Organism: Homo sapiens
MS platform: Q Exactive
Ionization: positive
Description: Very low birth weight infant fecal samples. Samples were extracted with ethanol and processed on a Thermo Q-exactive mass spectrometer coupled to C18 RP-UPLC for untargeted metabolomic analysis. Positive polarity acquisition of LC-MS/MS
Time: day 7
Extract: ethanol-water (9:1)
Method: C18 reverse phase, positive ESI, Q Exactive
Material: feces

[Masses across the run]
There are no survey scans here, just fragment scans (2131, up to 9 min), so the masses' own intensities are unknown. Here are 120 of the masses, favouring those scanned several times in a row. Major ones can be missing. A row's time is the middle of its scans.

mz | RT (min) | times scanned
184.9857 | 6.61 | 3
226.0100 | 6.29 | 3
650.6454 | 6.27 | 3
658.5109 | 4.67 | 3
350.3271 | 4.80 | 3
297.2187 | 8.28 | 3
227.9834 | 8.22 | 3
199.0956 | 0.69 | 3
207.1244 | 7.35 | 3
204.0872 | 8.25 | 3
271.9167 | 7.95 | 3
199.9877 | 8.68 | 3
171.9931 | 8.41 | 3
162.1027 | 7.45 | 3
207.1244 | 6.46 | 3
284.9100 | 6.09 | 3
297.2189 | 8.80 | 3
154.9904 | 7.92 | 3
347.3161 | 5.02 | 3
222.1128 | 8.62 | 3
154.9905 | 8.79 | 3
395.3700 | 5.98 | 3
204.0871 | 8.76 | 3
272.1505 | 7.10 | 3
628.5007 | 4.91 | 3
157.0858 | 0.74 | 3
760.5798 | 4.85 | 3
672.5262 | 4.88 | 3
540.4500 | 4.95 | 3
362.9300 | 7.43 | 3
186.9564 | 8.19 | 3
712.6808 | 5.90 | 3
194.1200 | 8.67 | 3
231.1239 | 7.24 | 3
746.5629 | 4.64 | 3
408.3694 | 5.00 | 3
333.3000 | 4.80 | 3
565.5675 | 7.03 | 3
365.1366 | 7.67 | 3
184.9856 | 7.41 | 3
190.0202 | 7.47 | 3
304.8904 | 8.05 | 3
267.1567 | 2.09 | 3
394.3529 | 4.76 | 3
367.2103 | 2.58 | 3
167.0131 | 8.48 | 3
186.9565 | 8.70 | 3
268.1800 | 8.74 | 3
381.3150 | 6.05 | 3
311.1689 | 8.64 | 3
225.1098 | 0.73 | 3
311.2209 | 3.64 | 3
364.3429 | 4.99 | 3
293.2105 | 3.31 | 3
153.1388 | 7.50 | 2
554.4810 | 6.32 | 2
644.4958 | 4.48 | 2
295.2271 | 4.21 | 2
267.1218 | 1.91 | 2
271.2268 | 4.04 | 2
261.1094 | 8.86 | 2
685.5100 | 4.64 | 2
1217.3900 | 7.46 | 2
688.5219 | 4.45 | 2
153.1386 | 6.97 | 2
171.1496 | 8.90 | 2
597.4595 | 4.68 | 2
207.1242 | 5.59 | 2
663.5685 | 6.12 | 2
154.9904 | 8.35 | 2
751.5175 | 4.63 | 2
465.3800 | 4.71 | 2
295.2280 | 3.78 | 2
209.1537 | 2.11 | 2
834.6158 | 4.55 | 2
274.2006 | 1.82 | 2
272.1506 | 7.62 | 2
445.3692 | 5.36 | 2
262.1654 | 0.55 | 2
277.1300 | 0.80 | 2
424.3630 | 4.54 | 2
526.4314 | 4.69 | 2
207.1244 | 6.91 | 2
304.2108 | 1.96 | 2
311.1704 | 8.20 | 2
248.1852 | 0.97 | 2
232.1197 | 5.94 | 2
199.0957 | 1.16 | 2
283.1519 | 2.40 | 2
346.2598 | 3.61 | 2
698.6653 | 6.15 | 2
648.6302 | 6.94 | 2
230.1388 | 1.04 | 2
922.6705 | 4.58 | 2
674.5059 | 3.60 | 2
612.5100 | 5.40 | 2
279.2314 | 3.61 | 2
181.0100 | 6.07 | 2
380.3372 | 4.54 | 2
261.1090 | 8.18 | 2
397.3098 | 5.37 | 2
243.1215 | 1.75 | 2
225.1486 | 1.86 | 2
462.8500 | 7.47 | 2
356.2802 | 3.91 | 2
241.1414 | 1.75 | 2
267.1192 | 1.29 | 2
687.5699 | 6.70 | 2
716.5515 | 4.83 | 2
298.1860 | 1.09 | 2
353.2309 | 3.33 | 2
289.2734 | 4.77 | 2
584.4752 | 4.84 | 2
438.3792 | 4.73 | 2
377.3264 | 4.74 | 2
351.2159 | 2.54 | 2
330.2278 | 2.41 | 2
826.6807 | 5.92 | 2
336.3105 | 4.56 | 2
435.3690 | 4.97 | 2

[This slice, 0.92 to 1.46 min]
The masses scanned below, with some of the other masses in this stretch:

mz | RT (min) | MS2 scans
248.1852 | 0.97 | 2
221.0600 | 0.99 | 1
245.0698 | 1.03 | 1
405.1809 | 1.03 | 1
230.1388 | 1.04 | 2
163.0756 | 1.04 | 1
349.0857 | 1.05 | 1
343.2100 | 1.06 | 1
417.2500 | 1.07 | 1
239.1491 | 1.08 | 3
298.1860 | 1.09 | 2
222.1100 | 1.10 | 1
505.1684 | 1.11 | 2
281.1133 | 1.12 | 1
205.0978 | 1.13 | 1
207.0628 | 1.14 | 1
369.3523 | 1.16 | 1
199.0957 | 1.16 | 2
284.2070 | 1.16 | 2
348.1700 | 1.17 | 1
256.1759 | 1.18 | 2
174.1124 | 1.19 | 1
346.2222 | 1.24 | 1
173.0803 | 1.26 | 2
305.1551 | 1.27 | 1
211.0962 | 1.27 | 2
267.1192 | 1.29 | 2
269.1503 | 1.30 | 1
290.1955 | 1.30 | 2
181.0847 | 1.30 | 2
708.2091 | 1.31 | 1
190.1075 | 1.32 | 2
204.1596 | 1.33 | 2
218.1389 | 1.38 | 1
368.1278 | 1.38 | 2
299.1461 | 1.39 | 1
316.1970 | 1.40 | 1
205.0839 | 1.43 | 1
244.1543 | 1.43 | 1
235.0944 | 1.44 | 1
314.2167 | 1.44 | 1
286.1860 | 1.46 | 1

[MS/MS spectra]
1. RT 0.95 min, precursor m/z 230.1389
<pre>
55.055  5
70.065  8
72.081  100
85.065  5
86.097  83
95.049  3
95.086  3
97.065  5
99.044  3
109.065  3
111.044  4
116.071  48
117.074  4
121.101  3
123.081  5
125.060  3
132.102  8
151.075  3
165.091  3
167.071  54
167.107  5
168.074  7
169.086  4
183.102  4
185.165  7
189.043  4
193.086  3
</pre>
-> Composition C11H20NO4+; not identified further.
Candidates for C11H19NO4 [M+H]+, with the chance of each: 3-methyl-2-(5-oxohexanoylamino)butanoic acid, CC(=O)CCCC(=O)NC(C(=O)O)C(C)C (0.26) | 4-methyl-2-(4-oxopentanoylamino)pentanoic acid, CC(=O)CCC(=O)NC(CC(C)C)C(=O)O (0.04) | CCC(C)C(=O)C(=O)NC(C(=O)O)C(C)C (in silico) (0.04) | something else (0.66)
Peak formulas, by exact mass: 55.055 C4H7+ loss of C7H13NO4 | 70.065 C4H8N+ loss of C7H12O4 | 72.081 C4H10N+ loss of C7H10O4 | 85.065 C5H9O+ loss of C6H11NO3 | 86.097 C5H12N+ loss of C6H8O4 | 97.065 C6H9O+ loss of C5H11NO3 | 116.071 C5H10NO2+ loss of C6H10O2 | 123.081 C8H11O+ loss of C3H9NO3 | 132.102 C6H14NO2+ loss of C5H6O2 | 167.071 C9H11O3+ | 167.107 C10H15O2+ loss of CH5NO2 | 169.086 C9H13O3+ loss of C2H7NO | 183.102 C10H15O3+ loss of CH5NO

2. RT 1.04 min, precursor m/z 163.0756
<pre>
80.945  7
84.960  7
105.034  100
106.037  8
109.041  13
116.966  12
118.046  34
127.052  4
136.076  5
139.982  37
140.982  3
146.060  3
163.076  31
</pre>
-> Composition C10H11O2+; not identified further.
Peak formulas, by exact mass: 105.034 C7H5O+ loss of C3H6O | 163.076 C10H11O2+ precursor

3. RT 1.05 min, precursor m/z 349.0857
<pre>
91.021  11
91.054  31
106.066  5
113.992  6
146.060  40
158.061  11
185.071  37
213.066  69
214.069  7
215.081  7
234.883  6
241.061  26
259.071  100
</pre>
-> Tentative composition C16H17N2O5S+. Another ion of the same compound would help confirm this.
Peak formulas, by exact mass: 91.021 C3H7OS+ | 91.054 C7H7+ | 106.066 C7H8N+ | 146.060 C9H8NO+ | 158.061 C10H8NO+ loss of C6H9NO4S | 185.071 C11H9N2O+ loss of C5H8O4S | 213.066 C12H9N2O2+ loss of C4H8O3S | 215.081 C12H11N2O2+ loss of C4H6O3S | 241.061 C13H9N2O3+ loss of C3H8O2S | 259.071 C13H11N2O4+ loss of C3H6OS

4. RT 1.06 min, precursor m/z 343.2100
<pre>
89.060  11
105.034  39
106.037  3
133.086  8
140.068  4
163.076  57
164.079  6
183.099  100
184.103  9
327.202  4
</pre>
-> Composition C16H32NaO6+; not identified further.
Peak formulas, by exact mass: 89.060 C4H9O2+ | 105.034 C7H5O+ | 133.086 C6H13O3+ | 163.076 C10H11O2+ | 183.099 C8H16NaO3+ loss of C8H16O3

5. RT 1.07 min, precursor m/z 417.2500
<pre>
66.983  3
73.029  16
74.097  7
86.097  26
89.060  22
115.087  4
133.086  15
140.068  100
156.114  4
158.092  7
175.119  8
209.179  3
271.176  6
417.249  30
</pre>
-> Tentative composition C22H33N4O4+. The call may need more than this one scan.

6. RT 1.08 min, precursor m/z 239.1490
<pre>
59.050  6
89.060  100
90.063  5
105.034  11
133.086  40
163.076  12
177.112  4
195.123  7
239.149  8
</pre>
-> Composition C10H23O6+; not identified further. Possibly formed in the source.
Peak formulas, by exact mass: 59.050 C3H7O+ loss of C7H16O5 | 89.060 C4H9O2+ loss of C6H14O4 | 105.034 C7H5O+ | 133.086 C6H13O3+ loss of C4H10O3 | 177.112 C8H17O4+ loss of C2H6O2 | 195.123 C8H19O5+ loss of C2H4O | 239.149 C10H23O6+ precursor

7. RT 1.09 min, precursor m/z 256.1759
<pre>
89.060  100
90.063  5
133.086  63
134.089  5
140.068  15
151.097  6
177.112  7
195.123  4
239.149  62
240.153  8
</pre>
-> pentaethylene glycol, OCCOCCOCCOCCOCCO; C10H22O6, [M+NH4]+. No standard was run.
Candidates for C10H22O6 [M+NH4]+, with the chance of each: pentaethylene glycol, OCCOCCOCCOCCOCCO (0.90) | something else (0.10)
Peak formulas, by exact mass: 89.060 C4H9O2+ from *CCOCCO | 133.086 C6H13O3+ from *CCOCCOCCO | 151.097 C6H15O4+ from *OCCOCCOCCO | 177.112 C8H17O4+ from *CCOCCOCCOCCO | 239.149 C10H23O6+ loss of NH3

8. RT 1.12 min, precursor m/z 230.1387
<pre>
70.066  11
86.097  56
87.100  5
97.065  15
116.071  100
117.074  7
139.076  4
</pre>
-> Composition C11H20NO4+; not identified further.
Peak formulas, by exact mass: 70.066 C4H8N+ loss of C7H12O4 | 86.097 C5H12N+ loss of C6H8O4 | 97.065 C6H9O+ loss of C5H11NO3 | 116.071 C5H10NO2+ loss of C6H10O2 | 139.076 C8H11O2+ loss of C3H9NO2

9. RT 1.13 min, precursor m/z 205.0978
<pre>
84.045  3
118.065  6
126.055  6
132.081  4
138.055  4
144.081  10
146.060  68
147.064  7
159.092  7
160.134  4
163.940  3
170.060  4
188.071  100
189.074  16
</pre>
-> C11H12N2O2, seen as [M+H]+. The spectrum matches Tryptophan, NC(Cc1c[nH]c2ccccc12)C(=O)O (MSI level 2). The isomer O=C(O)CNCc1c[nH]c2ccccc12 fits about as well.
Peak formulas, by exact mass: 118.065 C8H8N+ loss of C3H5NO2 | 132.081 C9H10N+ loss of C2H3NO2 | 144.081 C10H10N+ loss of CH3NO2 | 146.060 C9H8NO+ loss of C2H5NO | 159.092 C10H11N2+ loss of CH2O2 | 170.060 C11H8NO+ loss of H2O + NH3 | 188.071 C11H10NO2+ loss of NH3

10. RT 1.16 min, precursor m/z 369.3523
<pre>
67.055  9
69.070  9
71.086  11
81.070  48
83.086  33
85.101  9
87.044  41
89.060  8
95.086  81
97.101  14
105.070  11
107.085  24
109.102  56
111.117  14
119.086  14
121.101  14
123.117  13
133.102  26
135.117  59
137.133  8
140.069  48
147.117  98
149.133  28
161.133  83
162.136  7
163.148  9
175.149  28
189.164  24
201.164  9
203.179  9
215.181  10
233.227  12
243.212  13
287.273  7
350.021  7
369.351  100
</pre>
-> Composition C27H45+; not identified further. Class: Steroids and steroid derivatives.
Peak formulas, by exact mass: 67.055 C5H7+ | 69.070 C5H9+ | 71.086 C5H11+ | 81.070 C6H9+ | 83.086 C6H11+ | 85.101 C6H13+ | 95.086 C7H11+ | 97.101 C7H13+ | 105.070 C8H9+ | 107.085 C8H11+ | 109.102 C8H13+ | 111.117 C8H15+ | 119.086 C9H11+ | 121.101 C9H13+ | 123.117 C9H15+ | 133.102 C10H13+ | 135.117 C10H15+ | 137.133 C10H17+ | 147.117 C11H15+ | 149.133 C11H17+ | 161.133 C12H17+ | 163.148 C12H19+ | 175.149 C13H19+ loss of C14H26 | 189.164 C14H21+ loss of C13H24 | 201.164 C15H21+ loss of C12H24 | 203.179 C15H23+ loss of C12H22 | 215.181 C16H23+ loss of C11H22 | 233.227 C17H29+ loss of C10H16 | 243.212 C18H27+ loss of C9H18 | 287.273 C21H35+ loss of C6H10 | 369.351 C27H45+ precursor

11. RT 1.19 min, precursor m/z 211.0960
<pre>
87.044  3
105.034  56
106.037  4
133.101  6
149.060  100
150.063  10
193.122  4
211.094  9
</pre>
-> Composition C11H15O4+; not identified further. Possibly formed in the source.
Peak formulas, by exact mass: 105.034 C7H5O+ loss of C4H10O3 | 133.101 C10H13+ loss of CH2O4 | 149.060 C9H9O2+ loss of C2H6O2 | 211.094 C11H15O4+ precursor

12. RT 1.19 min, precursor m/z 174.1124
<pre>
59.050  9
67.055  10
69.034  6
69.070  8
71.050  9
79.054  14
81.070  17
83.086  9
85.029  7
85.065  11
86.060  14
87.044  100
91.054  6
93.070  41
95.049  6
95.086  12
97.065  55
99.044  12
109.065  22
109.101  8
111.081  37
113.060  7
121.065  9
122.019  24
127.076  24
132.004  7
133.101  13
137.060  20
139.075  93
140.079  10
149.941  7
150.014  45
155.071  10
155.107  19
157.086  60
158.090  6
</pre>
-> C8H16NO3+; most likely C8H12O3 as [M+NH4]+. No structure assigned.
Peak formulas, by exact mass: 59.050 C3H7O+ loss of C5H9NO2 | 67.055 C5H7+ loss of C3H9NO3 | 69.034 C4H5O+ loss of C4H11NO2 | 69.070 C5H9+ loss of C3H7NO3 | 71.050 C4H7O+ loss of C4H9NO2 | 79.054 C6H7+ | 81.070 C6H9+ loss of C2H7NO3 | 83.086 C6H11+ loss of C2H5NO3 | 85.029 C4H5O2+ loss of C4H11NO | 85.065 C5H9O+ loss of C3H7NO2 | 87.044 C4H7O2+ loss of C4H9NO | 91.054 C7H7+ | 93.070 C7H9+ | 95.049 C6H7O+ | 95.086 C7H11+ loss of CH5NO3 | 97.065 C6H9O+ loss of C2H7NO2 | 99.044 C5H7O2+ loss of C3H9NO | 109.065 C7H9O+ | 111.081 C7H11O+ loss of CH5NO2 | 113.060 C6H9O2+ loss of C2H7NO | 121.065 C8H9O+ loss of 2 H2O + NH3 | 127.076 C7H11O2+ loss of CH5NO | 139.075 C8H11O2+ loss of H2O + NH3 | 157.086 C8H13O3+ loss of NH3

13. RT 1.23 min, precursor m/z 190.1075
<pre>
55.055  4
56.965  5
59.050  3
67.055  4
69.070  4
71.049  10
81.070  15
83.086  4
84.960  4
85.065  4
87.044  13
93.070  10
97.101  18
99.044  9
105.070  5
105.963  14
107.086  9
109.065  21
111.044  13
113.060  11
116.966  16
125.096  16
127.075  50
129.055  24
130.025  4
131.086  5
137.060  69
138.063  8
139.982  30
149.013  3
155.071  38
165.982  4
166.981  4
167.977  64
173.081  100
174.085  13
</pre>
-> C8H16NO4+; most likely C8H12O4 as [M+NH4]+. No structure assigned.
Peak formulas, by exact mass: 55.055 C4H7+ loss of C4H9NO4 | 67.055 C5H7+ loss of C3H9NO4 | 69.070 C5H9+ loss of C3H7NO4 | 71.049 C4H7O+ loss of C4H9NO3 | 81.070 C6H9+ loss of C2H7NO4 | 83.086 C6H11+ loss of C2H5NO4 | 85.065 C5H9O+ loss of C3H7NO3 | 87.044 C4H7O2+ loss of C4H9NO2 | 93.070 C7H9+ | 97.101 C7H13+ loss of CH3NO4 | 99.044 C5H7O2+ loss of C3H9NO2 | 109.065 C7H9O+ | 111.044 C6H7O2+ | 113.060 C6H9O2+ loss of C2H7NO2 | 127.075 C7H11O2+ loss of CH5NO2 | 129.055 C6H9O3+ loss of C2H7NO | 137.060 C8H9O2+ loss of 2 H2O + NH3 | 155.071 C8H11O3+ loss of H2O + NH3 | 173.081 C8H13O4+ loss of NH3

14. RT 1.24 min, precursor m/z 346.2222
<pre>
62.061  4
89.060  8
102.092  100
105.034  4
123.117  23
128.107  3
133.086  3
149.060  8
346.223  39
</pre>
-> Composition C17H32NO6+; not identified further.
Peak formulas, by exact mass: 62.061 C2H8NO+ | 89.060 C4H9O2+ | 102.092 C5H12NO+ | 123.117 C9H15+ | 149.060 C9H9O2+ | 346.223 C17H32NO6+ precursor

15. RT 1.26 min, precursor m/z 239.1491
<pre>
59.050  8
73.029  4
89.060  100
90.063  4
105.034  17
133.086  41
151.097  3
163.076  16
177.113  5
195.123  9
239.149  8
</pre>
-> Composition C10H23O6+; not identified further. Possibly formed in the source.
Peak formulas, by exact mass: 59.050 C3H7O+ loss of C7H16O5 | 89.060 C4H9O2+ loss of C6H14O4 | 105.034 C7H5O+ | 133.086 C6H13O3+ loss of C4H10O3 | 177.113 C8H17O4+ loss of C2H6O2 | 195.123 C8H19O5+ loss of C2H4O | 239.149 C10H23O6+ precursor

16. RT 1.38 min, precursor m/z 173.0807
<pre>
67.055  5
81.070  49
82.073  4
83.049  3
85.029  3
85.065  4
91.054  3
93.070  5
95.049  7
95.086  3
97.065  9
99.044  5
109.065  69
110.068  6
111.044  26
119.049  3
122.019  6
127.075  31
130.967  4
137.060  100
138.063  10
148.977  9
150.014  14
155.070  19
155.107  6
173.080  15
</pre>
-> Comes out with scan 13, and the two masses fit one molecule, C8H12O4, as [M+NH4]+ there and [M+H]+ here. That would make the ion C8H13O4+.
Peak formulas, by exact mass: 67.055 C5H7+ loss of C3H6O4 | 81.070 C6H9+ loss of C2H4O4 | 93.070 C7H9+ loss of CH4O4 | 95.049 C6H7O+ loss of C2H6O3 | 97.065 C6H9O+ loss of C2H4O3 | 99.044 C5H7O2+ loss of C3H6O2 | 109.065 C7H9O+ loss of CH2O2 + H2O | 111.044 C6H7O2+ loss of C2H6O2 | 127.075 C7H11O2+ loss of CH2O2 | 137.060 C8H9O2+ loss of 2 H2O | 155.070 C8H11O3+ loss of H2O | 173.080 C8H13O4+ precursor

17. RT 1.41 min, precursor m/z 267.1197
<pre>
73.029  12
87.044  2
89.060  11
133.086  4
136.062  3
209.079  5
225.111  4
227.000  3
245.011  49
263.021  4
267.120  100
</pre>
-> Tentative composition C12H20NaO5+. This scan alone may not settle the call.

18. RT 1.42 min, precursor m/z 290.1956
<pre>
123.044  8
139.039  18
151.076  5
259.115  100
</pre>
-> Tentative composition C14H28NO5+. This scan alone may not settle the call. Much of the strong signal is not assigned to this ion.

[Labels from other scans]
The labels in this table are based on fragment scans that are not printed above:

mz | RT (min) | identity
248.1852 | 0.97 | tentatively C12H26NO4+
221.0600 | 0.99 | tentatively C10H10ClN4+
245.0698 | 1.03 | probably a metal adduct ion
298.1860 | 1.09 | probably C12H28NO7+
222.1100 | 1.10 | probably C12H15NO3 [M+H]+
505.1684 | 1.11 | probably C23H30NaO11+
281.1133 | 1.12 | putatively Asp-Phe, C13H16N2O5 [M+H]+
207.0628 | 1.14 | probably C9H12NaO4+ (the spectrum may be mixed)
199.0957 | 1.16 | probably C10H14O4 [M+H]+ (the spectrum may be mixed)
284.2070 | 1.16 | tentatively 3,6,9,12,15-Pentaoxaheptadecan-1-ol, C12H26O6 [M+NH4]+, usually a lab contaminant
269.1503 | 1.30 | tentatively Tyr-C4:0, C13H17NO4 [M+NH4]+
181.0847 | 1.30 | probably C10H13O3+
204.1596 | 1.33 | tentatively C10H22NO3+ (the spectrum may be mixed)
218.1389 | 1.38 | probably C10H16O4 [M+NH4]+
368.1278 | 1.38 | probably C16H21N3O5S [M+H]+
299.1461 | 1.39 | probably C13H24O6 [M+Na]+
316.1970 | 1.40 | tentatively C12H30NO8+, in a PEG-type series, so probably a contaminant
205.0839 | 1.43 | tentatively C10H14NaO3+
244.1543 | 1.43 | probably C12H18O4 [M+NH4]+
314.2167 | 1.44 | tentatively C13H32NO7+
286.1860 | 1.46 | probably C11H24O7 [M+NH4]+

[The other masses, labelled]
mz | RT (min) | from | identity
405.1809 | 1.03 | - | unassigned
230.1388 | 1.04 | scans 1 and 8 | C11H20NO4+
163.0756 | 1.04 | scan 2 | C10H11O2+
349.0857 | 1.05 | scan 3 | tentatively C16H17N2O5S+
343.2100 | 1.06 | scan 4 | C16H32NaO6+
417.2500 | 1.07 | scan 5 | tentatively C22H33N4O4+
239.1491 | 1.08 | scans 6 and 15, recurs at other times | C10H23O6+ (perhaps background, or a peak's tail)
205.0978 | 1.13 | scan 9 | putatively Tryptophan or an isomer, C11H12N2O2 [M+H]+
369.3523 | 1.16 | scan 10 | C27H45+
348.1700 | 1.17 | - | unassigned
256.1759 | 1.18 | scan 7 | pentaethylene glycol, C10H22O6 [M+NH4]+, usually a lab contaminant
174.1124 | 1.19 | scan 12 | probably C8H12O3 [M+NH4]+
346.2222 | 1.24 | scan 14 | C17H32NO6+
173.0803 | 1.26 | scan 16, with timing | probably [M+H]+ of the molecule that gives 190.1075 (C8H12O4)
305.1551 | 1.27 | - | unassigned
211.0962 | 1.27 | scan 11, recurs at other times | C11H15O4+ (perhaps background, or a peak's tail)
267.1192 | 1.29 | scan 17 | tentatively C12H20NaO5+
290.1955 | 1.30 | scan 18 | tentatively C14H28NO5+ (the spectrum may be mixed)
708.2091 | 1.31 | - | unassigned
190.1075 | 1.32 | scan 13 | probably C8H12O4 [M+NH4]+
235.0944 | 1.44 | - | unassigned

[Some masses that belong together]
- At 1.32 min, 2 masses probably come from one molecule, C8H12O4: 190.1075 [M+NH4]+ and 173.0803 [M+H]+.